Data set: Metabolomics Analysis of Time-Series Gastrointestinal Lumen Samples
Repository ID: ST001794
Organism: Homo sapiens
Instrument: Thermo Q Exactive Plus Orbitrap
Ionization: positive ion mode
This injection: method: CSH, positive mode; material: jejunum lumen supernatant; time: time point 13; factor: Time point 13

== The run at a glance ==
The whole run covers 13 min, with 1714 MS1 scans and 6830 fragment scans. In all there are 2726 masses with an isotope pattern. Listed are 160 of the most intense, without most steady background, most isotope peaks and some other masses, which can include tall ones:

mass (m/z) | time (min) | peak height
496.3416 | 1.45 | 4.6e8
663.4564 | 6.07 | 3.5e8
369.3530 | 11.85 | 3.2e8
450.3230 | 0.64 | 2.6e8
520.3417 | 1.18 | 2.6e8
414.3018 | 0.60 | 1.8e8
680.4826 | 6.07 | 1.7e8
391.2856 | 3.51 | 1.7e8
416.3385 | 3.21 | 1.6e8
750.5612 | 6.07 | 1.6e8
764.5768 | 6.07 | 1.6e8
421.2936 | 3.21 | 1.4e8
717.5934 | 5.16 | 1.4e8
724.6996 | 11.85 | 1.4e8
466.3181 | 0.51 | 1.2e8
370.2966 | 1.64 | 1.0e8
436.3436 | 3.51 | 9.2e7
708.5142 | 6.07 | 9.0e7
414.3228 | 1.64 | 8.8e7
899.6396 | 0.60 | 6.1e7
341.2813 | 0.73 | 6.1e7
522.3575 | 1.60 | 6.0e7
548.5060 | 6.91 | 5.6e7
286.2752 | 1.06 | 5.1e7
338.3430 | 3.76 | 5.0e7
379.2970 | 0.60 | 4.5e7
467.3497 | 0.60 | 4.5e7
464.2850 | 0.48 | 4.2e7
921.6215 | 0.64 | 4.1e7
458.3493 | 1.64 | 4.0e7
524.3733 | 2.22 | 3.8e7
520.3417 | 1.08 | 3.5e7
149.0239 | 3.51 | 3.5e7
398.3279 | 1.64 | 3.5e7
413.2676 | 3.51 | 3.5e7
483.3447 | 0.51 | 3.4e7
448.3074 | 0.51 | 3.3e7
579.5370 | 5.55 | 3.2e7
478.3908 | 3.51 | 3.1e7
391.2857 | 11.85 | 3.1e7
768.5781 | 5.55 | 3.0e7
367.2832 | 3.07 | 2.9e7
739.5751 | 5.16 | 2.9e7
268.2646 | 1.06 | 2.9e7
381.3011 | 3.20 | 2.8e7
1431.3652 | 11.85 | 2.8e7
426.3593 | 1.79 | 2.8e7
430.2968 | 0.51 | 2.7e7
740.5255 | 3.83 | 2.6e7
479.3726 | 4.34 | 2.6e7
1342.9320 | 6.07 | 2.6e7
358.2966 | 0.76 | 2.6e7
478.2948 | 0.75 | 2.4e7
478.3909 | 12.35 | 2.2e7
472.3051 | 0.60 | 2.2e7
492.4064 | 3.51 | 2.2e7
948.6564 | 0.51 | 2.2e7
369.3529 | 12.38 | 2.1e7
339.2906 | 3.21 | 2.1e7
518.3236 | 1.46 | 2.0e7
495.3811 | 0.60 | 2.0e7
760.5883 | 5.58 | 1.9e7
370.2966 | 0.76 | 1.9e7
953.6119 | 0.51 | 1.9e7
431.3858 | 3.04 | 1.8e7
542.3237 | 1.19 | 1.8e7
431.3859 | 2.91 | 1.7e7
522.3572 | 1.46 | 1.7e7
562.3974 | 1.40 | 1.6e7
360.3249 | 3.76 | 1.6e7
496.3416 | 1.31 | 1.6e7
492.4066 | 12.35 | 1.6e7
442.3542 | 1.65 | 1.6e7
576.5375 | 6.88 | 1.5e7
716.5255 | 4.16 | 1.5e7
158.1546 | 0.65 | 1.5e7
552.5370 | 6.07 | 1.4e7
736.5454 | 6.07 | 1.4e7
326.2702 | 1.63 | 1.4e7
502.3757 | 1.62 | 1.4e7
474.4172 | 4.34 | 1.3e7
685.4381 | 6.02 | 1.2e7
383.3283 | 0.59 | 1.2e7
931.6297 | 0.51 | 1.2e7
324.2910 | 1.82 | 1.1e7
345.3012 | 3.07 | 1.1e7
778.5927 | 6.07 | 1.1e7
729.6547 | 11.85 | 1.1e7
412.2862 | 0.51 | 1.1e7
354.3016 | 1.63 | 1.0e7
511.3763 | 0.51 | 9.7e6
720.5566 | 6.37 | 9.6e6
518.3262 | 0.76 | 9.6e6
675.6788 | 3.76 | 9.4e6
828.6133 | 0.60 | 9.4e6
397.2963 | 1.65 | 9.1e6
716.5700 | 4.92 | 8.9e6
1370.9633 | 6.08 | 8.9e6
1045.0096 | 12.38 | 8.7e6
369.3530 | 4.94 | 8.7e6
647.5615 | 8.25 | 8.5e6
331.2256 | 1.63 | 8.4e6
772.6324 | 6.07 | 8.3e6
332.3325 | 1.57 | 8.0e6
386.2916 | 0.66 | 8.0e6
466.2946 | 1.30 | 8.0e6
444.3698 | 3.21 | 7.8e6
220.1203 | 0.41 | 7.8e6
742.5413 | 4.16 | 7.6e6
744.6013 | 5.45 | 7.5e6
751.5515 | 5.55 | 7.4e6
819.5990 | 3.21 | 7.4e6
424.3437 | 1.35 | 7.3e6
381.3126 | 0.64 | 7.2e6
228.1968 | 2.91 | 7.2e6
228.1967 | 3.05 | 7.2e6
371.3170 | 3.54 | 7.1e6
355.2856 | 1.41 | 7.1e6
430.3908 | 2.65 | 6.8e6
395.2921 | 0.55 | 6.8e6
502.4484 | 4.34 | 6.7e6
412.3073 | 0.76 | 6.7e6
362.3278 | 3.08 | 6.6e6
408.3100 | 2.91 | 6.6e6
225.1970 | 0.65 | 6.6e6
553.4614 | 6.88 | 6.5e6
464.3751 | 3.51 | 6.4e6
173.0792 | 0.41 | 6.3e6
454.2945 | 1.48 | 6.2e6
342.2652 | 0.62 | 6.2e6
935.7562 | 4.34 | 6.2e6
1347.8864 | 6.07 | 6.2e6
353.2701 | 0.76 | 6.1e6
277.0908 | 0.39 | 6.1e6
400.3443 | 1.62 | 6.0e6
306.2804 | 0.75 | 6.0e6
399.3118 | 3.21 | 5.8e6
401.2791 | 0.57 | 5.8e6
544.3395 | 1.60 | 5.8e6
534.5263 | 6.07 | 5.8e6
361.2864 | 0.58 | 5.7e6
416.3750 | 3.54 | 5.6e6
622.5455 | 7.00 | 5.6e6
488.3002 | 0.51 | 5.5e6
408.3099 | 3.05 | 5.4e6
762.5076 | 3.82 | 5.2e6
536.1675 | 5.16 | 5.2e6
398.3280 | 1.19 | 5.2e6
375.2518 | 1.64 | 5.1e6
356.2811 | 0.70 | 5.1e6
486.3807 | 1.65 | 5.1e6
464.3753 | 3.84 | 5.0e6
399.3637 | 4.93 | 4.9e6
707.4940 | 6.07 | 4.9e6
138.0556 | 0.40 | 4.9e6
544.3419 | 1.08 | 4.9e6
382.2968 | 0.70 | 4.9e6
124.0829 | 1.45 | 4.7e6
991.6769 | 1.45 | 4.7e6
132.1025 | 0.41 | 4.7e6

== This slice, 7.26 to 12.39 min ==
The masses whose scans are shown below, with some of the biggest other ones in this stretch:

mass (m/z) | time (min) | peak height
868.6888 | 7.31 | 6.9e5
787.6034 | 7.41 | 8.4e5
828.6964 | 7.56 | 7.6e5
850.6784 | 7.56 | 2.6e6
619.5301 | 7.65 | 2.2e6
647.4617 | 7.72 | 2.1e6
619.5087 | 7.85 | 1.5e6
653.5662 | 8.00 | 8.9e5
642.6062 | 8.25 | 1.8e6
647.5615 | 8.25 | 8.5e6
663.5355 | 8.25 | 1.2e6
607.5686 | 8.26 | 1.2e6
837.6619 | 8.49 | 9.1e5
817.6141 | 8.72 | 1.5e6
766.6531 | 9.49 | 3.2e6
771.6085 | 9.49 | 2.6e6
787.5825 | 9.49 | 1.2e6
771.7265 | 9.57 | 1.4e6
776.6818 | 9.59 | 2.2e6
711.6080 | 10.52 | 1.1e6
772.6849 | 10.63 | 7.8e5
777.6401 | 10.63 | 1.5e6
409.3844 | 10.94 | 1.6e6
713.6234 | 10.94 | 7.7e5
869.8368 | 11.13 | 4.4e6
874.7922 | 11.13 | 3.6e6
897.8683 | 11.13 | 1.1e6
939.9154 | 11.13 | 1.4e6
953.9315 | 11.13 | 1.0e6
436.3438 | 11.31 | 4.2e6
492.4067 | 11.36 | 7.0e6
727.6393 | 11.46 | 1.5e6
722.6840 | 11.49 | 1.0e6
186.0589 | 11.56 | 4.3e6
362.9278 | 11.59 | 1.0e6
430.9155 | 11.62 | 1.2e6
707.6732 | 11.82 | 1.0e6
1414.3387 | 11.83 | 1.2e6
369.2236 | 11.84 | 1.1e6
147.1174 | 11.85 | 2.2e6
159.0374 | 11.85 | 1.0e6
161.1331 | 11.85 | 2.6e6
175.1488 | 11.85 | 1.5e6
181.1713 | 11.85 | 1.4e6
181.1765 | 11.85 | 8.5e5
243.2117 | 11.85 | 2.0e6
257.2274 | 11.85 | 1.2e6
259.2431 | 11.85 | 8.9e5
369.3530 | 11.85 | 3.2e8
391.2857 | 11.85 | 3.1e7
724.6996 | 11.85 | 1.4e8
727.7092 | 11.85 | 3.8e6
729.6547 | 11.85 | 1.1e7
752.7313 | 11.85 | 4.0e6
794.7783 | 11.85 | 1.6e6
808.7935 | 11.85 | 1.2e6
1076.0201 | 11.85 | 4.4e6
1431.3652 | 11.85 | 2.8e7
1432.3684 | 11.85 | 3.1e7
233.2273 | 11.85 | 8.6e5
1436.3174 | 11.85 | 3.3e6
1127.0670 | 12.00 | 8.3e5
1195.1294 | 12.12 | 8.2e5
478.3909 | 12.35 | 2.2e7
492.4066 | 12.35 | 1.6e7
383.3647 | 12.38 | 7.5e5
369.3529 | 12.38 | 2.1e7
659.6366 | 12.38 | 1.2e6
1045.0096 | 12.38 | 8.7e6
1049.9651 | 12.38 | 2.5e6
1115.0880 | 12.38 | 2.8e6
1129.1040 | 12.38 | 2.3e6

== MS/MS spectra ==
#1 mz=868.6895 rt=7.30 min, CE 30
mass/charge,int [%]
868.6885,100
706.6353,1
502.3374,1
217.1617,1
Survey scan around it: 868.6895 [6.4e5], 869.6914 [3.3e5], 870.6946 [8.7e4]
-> [M+Na]+ of HexCer 42:0;O4, C48H95NO10. Another ion of the same compound would help confirm this. Estimated probability 0.91.
Peaks: 502.3374 C24H49NNaO8+ | 706.6353 C42H85NNaO5+ | 868.6885 C48H95NNaO10+ (precursor)

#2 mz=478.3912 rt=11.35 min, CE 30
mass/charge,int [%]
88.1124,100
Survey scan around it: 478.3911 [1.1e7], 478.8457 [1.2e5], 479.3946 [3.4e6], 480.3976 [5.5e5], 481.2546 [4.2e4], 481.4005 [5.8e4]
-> Ion formula probably C29H52NO4+. Estimated probability 0.81.
Peaks: 88.1124 C5H14N+

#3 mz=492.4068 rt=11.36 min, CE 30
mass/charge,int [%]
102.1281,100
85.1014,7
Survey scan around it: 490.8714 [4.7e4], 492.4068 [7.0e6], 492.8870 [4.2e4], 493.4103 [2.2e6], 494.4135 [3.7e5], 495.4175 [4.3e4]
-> Ion formula probably C30H54NO4+. Estimated probability 0.81.
Peaks: 85.1014 C6H13+

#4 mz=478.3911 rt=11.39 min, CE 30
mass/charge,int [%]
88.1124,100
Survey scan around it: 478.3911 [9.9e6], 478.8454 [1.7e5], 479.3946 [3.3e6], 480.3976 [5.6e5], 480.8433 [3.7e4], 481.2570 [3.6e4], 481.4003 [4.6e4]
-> Ion formula probably C29H52NO4+. Estimated probability 0.81.
Peaks: 88.1124 C5H14N+

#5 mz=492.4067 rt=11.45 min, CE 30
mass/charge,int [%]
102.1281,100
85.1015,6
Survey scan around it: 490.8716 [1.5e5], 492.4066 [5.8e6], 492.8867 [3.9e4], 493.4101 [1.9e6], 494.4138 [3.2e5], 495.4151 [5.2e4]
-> Ion formula probably C30H54NO4+. Estimated probability 0.69.
Peaks: 85.1015 C6H13+ | 102.1281 C6H16N+

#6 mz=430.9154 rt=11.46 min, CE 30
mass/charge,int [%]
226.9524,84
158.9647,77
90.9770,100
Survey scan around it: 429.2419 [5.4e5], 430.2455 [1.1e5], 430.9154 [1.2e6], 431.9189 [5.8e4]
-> Reads as salt cluster ion. Estimated probability 0.84.

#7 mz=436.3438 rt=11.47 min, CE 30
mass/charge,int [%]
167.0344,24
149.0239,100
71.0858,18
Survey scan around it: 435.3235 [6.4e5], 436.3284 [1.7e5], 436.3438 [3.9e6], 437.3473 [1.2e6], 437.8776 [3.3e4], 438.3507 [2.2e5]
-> Likely formula C26H42O4 ([M+NH4]+, ion C26H46NO4+). Estimated probability 0.93. Likely class: Benzene and substituted derivatives.
Peaks: 71.0858 C5H11+ | 149.0239 C8H5O3+ | 167.0344 C8H7O4+
Structure candidates for C26H42O4 [M+NH4]+, most likely first: Dinonyl phthalate, CCCCCCCCCOC(=O)c1ccccc1C(=O)OCCCCCCCCC, p=11% | Octyl decyl phthalate, CCCCCCCCCCOC(=O)c1ccccc1C(=O)OCCCCCCCC, p=5% | 1-O-heptyl 2-O-undecyl benzene-1,2-dicarboxylate, CCCCCCCCCCCOC(=O)c1ccccc1C(=O)OCCCCCCC, p=4% | bis(2-ethylheptyl) benzene-1,2-dicarboxylate, CCCCCC(CC)COC(=O)c1ccccc1C(=O)OCC(CC)CCCCC, p=3% | other, p=77%

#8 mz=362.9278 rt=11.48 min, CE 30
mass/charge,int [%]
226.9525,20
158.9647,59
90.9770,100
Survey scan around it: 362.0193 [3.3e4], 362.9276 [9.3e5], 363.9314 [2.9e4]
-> Reads as salt cluster ion. Estimated probability 0.80.

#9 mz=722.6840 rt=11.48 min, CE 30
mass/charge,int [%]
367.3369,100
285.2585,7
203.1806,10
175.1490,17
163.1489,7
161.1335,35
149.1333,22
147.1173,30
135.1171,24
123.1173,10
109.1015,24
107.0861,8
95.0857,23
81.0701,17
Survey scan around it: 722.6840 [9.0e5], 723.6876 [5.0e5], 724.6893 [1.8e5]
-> A weak lead: CE 22:2, C49H84O2, [M+NH4]+. Estimated probability 0.93.
Peaks: 81.0701 C6H9+ | 95.0857 C7H11+ | 107.0861 C8H11+ | 109.1015 C8H13+ | 123.1173 C9H15+ | 135.1171 C10H15+ | 147.1173 C11H15+ | 149.1333 C11H17+ | 161.1335 C12H17+ | 163.1489 C12H19+ | 175.1490 C13H19+ | 203.1806 C15H23+ | 285.2585 C21H33+ | 367.3369 C27H43+

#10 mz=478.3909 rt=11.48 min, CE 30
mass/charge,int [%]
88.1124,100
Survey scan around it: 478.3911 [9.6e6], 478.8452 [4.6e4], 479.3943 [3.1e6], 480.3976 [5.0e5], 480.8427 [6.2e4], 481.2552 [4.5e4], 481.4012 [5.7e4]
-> Ion formula probably C29H52NO4+. Estimated probability 0.81.
Peaks: 88.1124 C5H14N+

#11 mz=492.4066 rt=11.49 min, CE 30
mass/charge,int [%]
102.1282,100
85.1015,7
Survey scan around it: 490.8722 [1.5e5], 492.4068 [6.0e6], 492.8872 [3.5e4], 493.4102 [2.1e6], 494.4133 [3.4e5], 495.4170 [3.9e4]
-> Ion formula probably C30H54NO4+. Estimated probability 0.69.
Peaks: 85.1015 C6H13+ | 102.1282 C6H16N+

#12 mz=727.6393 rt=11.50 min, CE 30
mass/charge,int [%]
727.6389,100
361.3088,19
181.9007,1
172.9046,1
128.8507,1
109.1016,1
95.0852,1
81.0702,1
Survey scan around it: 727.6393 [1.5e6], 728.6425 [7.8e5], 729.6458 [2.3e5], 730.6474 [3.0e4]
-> A weak lead: CE 22:2, C49H84O2, [M+Na]+. Another ion of the same compound would help confirm this. Estimated probability 0.89.
Peaks: 81.0702 C6H9+ | 95.0852 C7H11+ | 109.1016 C8H13+ | 361.3088 C22H42NaO2+ | 727.6389 C49H84NaO2+ (precursor)

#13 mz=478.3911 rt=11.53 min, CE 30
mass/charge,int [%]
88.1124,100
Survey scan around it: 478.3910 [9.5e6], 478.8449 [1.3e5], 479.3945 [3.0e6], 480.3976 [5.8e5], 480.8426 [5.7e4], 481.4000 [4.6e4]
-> Ion formula probably C29H52NO4+. Estimated probability 0.81.
Peaks: 88.1124 C5H14N+

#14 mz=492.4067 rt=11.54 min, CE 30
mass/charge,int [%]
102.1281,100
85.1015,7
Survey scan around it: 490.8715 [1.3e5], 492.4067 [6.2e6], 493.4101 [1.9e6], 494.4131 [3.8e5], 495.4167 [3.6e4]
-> Ion formula probably C30H54NO4+. Estimated probability 0.69.
Peaks: 85.1015 C6H13+ | 102.1281 C6H16N+

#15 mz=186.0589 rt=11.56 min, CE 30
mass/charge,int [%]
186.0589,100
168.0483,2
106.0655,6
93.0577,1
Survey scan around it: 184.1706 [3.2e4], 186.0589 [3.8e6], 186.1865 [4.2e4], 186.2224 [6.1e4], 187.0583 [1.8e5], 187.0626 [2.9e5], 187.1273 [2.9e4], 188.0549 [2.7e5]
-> Ion formula probably C8H12NO2S+. The call may need more than this one scan. Estimated probability 0.82.
Peaks: 93.0577 C6H7N+• | 106.0655 C7H8N+ (CH4O2S lost) | 168.0483 C8H10NOS+ (H2O lost) | 186.0589 C8H12NO2S+ (precursor)

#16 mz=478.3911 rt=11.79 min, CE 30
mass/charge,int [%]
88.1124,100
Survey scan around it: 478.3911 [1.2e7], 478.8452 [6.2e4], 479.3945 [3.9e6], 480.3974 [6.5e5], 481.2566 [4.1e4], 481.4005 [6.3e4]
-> Composition C29H52NO4+; not identified further. Estimated probability 0.92. Likely class: Steroids and steroid derivatives.
Peaks: 88.1124 C5H14N+

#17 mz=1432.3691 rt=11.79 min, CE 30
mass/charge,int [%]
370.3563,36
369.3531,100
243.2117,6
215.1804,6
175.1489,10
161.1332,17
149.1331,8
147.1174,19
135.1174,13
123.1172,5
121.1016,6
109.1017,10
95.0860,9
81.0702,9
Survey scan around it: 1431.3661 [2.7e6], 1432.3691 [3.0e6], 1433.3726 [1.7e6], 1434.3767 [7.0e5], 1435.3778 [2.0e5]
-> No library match. Formula: undetermined. Low-mass fragments fit 161.1332 C12H17+, 149.1331 C11H17+, 147.1174 C11H15+, 135.1174 C10H15+, 121.1016 C9H13+, 109.1017 C8H13+, 95.0860 C7H11+, 81.0702 C6H9+.

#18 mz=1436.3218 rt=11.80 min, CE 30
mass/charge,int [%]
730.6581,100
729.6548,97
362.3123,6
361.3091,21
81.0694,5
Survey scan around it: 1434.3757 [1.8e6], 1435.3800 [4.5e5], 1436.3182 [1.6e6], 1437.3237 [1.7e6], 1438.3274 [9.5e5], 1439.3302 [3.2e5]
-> Ion formula probably C98H172NaO4+. Another ion of the same compound would help confirm this. Much of the strong signal is not assigned to this ion.

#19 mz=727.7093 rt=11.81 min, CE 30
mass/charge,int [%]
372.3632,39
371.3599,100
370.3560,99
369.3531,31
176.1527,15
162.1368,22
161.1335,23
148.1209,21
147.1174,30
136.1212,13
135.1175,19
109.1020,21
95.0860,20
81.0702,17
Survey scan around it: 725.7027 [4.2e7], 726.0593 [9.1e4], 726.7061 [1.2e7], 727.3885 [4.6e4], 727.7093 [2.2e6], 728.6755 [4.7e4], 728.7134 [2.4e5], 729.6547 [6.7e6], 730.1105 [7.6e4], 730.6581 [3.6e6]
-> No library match. Formula: undetermined. Low-mass fragments fit 147.1174 C11H15+, 135.1175 C10H15+, 109.1020 C8H13+, 95.0860 C7H11+, 81.0702 C6H9+.

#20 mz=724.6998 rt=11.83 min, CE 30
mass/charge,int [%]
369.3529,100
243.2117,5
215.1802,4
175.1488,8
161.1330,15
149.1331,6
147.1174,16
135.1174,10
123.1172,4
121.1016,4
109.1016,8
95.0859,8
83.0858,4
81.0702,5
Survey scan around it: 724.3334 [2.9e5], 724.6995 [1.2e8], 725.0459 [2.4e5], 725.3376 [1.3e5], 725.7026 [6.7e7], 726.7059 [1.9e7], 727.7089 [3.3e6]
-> Fragments are those of a cholesteryl ester. Mass fits CE 22:1, C49H86O2, as [M+NH4]+.
Peaks: 81.0702 C6H9+ | 95.0859 C7H11+ | 109.1016 C8H13+ | 121.1016 C9H13+ | 135.1174 C10H15+ | 147.1174 C11H15+ | 149.1331 C11H17+ | 161.1330 C12H17+ | 175.1488 C13H19+ | 243.2117 C18H27+ | 369.3529 C27H45+

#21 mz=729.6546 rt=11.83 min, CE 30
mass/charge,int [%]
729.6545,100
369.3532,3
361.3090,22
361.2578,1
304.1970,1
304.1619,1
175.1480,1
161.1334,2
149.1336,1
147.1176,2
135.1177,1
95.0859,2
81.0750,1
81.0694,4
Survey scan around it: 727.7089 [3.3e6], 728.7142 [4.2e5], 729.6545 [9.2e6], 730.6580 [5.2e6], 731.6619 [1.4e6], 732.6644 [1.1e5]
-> Comes out with scan 20, and the two masses fit one molecule, C49H86O2, as [M+NH4]+ there and [M+Na]+ here. A weak lead: CE 22:1, C49H86O2, [M+Na]+. Estimated probability 0.69.
Peaks: 81.0694 C6H9+ | 95.0859 C7H11+ | 147.1176 C11H15+ | 161.1334 C12H17+ | 361.3090 C22H42NaO2+ | 369.3532 C27H45+ | 729.6545 C49H86NaO2+ (precursor)

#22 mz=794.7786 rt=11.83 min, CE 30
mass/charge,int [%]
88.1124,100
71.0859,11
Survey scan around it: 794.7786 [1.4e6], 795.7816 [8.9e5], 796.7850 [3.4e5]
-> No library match. Formula: undetermined. Low-mass fragments fit 88.1124 C5H14N+, 71.0859 C5H11+.

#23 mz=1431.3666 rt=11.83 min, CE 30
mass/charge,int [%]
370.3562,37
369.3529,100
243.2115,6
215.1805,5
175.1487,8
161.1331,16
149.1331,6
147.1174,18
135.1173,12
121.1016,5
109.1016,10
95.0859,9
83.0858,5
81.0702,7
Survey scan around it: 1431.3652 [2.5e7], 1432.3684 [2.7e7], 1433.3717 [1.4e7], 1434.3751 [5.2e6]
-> Elutes with scan 20, and the two masses fit one molecule, C49H86O2, as [M+NH4]+ there and [2M+NH4]+ here. A weak lead: CE 22:1, C49H86O2, [2M+NH4]+. Another ion of the same compound would help confirm this. Estimated probability 0.64.
Peaks: 81.0702 C6H9+ | 83.0858 C6H11+ | 95.0859 C7H11+ | 109.1016 C8H13+ | 121.1016 C9H13+ | 135.1173 C10H15+ | 147.1174 C11H15+ | 149.1331 C11H17+ | 161.1331 C12H17+ | 175.1487 C13H19+ | 215.1805 C16H23+ | 243.2115 C18H27+ | 369.3529 C27H45+

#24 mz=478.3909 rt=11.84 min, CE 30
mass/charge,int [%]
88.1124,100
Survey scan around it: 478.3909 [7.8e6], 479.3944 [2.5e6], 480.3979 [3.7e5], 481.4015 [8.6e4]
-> Composition C29H52NO4+; not identified further. Estimated probability 0.90. Likely class: Steroids and steroid derivatives. A better scan would help confirm this.
Peaks: 88.1124 C5H14N+

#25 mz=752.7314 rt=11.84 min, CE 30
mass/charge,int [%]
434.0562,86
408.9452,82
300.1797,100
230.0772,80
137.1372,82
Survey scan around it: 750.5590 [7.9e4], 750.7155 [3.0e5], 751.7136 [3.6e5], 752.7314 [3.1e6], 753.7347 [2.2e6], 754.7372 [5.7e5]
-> Ion formula probably C51H94NO2+. A better scan would help confirm this. Much of the strong signal is not assigned to this ion.

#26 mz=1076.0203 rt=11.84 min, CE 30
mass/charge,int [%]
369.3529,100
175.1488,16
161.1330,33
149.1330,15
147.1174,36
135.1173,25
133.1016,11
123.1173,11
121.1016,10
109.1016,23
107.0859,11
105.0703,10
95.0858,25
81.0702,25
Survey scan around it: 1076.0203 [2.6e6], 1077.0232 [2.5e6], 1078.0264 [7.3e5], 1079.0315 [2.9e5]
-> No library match. Formula: undetermined. Low-mass fragments fit 161.1330 C12H17+, 149.1330 C11H17+, 147.1174 C11H15+, 135.1173 C10H15+, 133.1016 C10H13+, 123.1173 C9H15+, 121.1016 C9H13+, 109.1016 C8H13+, 107.0859 C8H11+, 105.0703 C8H9+, 95.0858 C7H11+, 81.0702 C6H9+.

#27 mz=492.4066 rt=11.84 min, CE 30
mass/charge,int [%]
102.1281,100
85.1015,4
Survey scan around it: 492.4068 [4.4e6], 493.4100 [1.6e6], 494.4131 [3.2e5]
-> Ion formula probably C30H54NO4+. Estimated probability 0.64.
Peaks: 102.1281 C6H16N+

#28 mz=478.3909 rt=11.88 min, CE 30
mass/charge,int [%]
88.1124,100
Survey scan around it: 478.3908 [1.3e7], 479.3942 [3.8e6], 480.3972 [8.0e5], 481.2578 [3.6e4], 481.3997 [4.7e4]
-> Ion formula probably C29H52NO4+. Estimated probability 0.81.
Peaks: 88.1124 C5H14N+

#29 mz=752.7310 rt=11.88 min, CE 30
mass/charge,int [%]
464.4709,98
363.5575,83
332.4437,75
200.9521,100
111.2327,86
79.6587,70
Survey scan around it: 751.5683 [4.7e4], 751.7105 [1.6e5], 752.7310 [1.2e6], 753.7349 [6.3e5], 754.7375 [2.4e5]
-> Ion formula probably C51H94NO2+. A better scan would help confirm this. Much of the strong signal is not assigned to this ion.

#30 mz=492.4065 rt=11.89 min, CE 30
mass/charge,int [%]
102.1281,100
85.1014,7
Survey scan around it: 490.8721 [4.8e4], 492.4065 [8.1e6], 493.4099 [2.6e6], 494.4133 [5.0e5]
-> Ion formula probably C30H54NO4+. Estimated probability 0.69.
Peaks: 85.1014 C6H13+ | 102.1281 C6H16N+

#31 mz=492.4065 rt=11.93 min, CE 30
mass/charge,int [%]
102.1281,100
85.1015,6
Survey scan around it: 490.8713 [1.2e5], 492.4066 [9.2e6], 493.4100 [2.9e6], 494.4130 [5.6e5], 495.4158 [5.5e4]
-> Ion formula probably C30H54NO4+. Estimated probability 0.69.
Peaks: 85.1015 C6H13+ | 102.1281 C6H16N+

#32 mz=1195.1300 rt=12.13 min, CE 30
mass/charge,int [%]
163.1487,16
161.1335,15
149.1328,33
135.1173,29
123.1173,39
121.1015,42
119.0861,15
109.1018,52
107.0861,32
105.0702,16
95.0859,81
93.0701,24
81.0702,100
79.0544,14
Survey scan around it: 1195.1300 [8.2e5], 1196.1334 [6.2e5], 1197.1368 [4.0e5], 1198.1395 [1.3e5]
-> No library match. Formula: undetermined. Low-mass fragments fit 163.1487 C12H19+, 161.1335 C12H17+, 149.1328 C11H17+, 135.1173 C10H15+, 123.1173 C9H15+, 121.1015 C9H13+, 119.0861 C9H11+, 109.1018 C8H13+, 107.0861 C8H11+, 105.0702 C8H9+, 95.0859 C7H11+, 93.0701 C7H9+, 81.0702 C6H9+, 79.0544 C6H7+.

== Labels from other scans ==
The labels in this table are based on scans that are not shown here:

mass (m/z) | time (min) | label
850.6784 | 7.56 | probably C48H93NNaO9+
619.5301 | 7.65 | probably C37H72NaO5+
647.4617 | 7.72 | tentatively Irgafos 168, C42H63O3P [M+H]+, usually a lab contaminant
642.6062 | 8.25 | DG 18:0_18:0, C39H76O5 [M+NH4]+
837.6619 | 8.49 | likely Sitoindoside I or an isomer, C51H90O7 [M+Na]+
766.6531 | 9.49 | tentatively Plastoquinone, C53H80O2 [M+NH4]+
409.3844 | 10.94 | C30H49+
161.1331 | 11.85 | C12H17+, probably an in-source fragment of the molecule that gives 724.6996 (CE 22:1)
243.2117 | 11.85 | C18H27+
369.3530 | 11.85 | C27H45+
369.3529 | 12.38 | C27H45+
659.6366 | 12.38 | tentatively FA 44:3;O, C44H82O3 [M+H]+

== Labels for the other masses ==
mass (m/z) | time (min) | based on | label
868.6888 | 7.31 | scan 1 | likely HexCer 42:0;O4, C48H95NO10 [M+Na]+
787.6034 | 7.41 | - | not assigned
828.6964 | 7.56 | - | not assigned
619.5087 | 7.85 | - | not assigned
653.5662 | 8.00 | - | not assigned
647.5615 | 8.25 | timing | probably [M+Na]+ of the molecule that gives 642.6062 (DG 18:0_18:0)
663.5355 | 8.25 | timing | probably [M+K]+ of the molecule that gives 642.6062 (DG 18:0_18:0)
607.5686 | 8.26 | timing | probably [M+H-H2O]+ of the molecule that gives 642.6062 (DG 18:0_18:0)
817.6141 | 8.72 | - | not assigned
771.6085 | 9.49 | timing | probably [M+Na]+ of the molecule that gives 766.6531 (tentatively Plastoquinone)
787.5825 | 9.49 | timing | probably [M+K]+ of the molecule that gives 766.6531 (tentatively Plastoquinone)
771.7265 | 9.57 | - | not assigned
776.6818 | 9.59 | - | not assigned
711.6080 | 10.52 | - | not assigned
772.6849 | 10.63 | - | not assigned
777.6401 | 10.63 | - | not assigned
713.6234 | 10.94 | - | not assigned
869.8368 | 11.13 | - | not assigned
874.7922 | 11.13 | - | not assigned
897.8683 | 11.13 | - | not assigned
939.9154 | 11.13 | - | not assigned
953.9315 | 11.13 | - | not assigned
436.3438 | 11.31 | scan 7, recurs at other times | probably C26H42O4 [M+NH4]+ (perhaps background, or a peak's tail)
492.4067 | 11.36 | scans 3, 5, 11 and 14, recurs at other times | tentatively C30H54NO4+ (perhaps background, or a peak's tail)
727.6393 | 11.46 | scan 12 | tentatively CE 22:2, C49H84O2 [M+Na]+
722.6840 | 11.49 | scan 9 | tentatively CE 22:2, C49H84O2 [M+NH4]+
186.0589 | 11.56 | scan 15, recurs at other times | tentatively C8H12NO2S+ (perhaps background, or a peak's tail)
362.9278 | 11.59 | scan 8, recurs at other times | probably a salt cluster ion (perhaps background, or a peak's tail)
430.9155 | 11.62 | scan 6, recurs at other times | probably a salt cluster ion (perhaps background, or a peak's tail)
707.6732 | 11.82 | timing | probably [M+H]+ of the molecule that gives 724.6996 (CE 22:1)
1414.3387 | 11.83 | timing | probably [2M+H]+ of the molecule that gives 724.6996 (CE 22:1)
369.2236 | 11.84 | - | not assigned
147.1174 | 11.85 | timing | probably an in-source fragment of the molecule that gives 724.6996 (CE 22:1)
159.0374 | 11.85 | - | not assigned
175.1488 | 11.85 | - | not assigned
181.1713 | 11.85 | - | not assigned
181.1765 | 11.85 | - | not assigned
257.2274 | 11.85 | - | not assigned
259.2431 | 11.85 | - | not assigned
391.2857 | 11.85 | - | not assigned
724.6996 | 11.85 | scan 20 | CE 22:1, C49H86O2 [M+NH4]+
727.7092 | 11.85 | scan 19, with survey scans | probably an isotope peak of 724.6996
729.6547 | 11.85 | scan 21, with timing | probably [M+Na]+ of the molecule that gives 724.6996 (CE 22:1)
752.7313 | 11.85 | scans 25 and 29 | tentatively C51H94NO2+ (the spectrum may be mixed)
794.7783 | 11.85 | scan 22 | not assigned
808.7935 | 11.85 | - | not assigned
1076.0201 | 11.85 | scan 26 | not assigned
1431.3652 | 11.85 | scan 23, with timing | probably [2M+NH4]+ of the molecule that gives 724.6996 (CE 22:1)
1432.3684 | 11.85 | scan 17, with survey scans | probably an isotope peak of 1431.3652
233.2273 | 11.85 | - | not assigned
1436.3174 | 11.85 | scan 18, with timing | probably [2M+Na]+ of the molecule that gives 724.6996 (CE 22:1)
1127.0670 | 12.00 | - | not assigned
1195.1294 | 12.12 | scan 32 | not assigned
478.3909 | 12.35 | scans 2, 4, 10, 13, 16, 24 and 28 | tentatively C29H52NO4+
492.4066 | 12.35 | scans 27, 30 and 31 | tentatively C30H54NO4+
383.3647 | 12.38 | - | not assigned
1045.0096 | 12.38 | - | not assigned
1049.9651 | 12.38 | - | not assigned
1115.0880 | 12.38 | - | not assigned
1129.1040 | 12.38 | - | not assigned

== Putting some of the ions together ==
- At 8.25 min, 4 masses probably come from one molecule, DG 18:0_18:0 (C39H76O5): 642.6062 [M+NH4]+, 647.5615 [M+Na]+, 663.5355 [M+K]+ and 607.5686 [M+H-H2O]+.
- At 9.49 min, 3 masses probably come from one molecule, tentatively Plastoquinone (C53H80O2): 766.6531 [M+NH4]+, 771.6085 [M+Na]+ and 787.5825 [M+K]+.
- At 11.85 min, 8 masses probably come from one molecule, CE 22:1 (C49H86O2): 724.6996 [M+NH4]+, 707.6732 [M+H]+, 729.6547 [M+Na]+, 1414.3387 [2M+H]+, 1436.3174 [2M+Na]+, 1431.3652 [2M+NH4]+, 147.1174 fragment and 161.1331 fragment.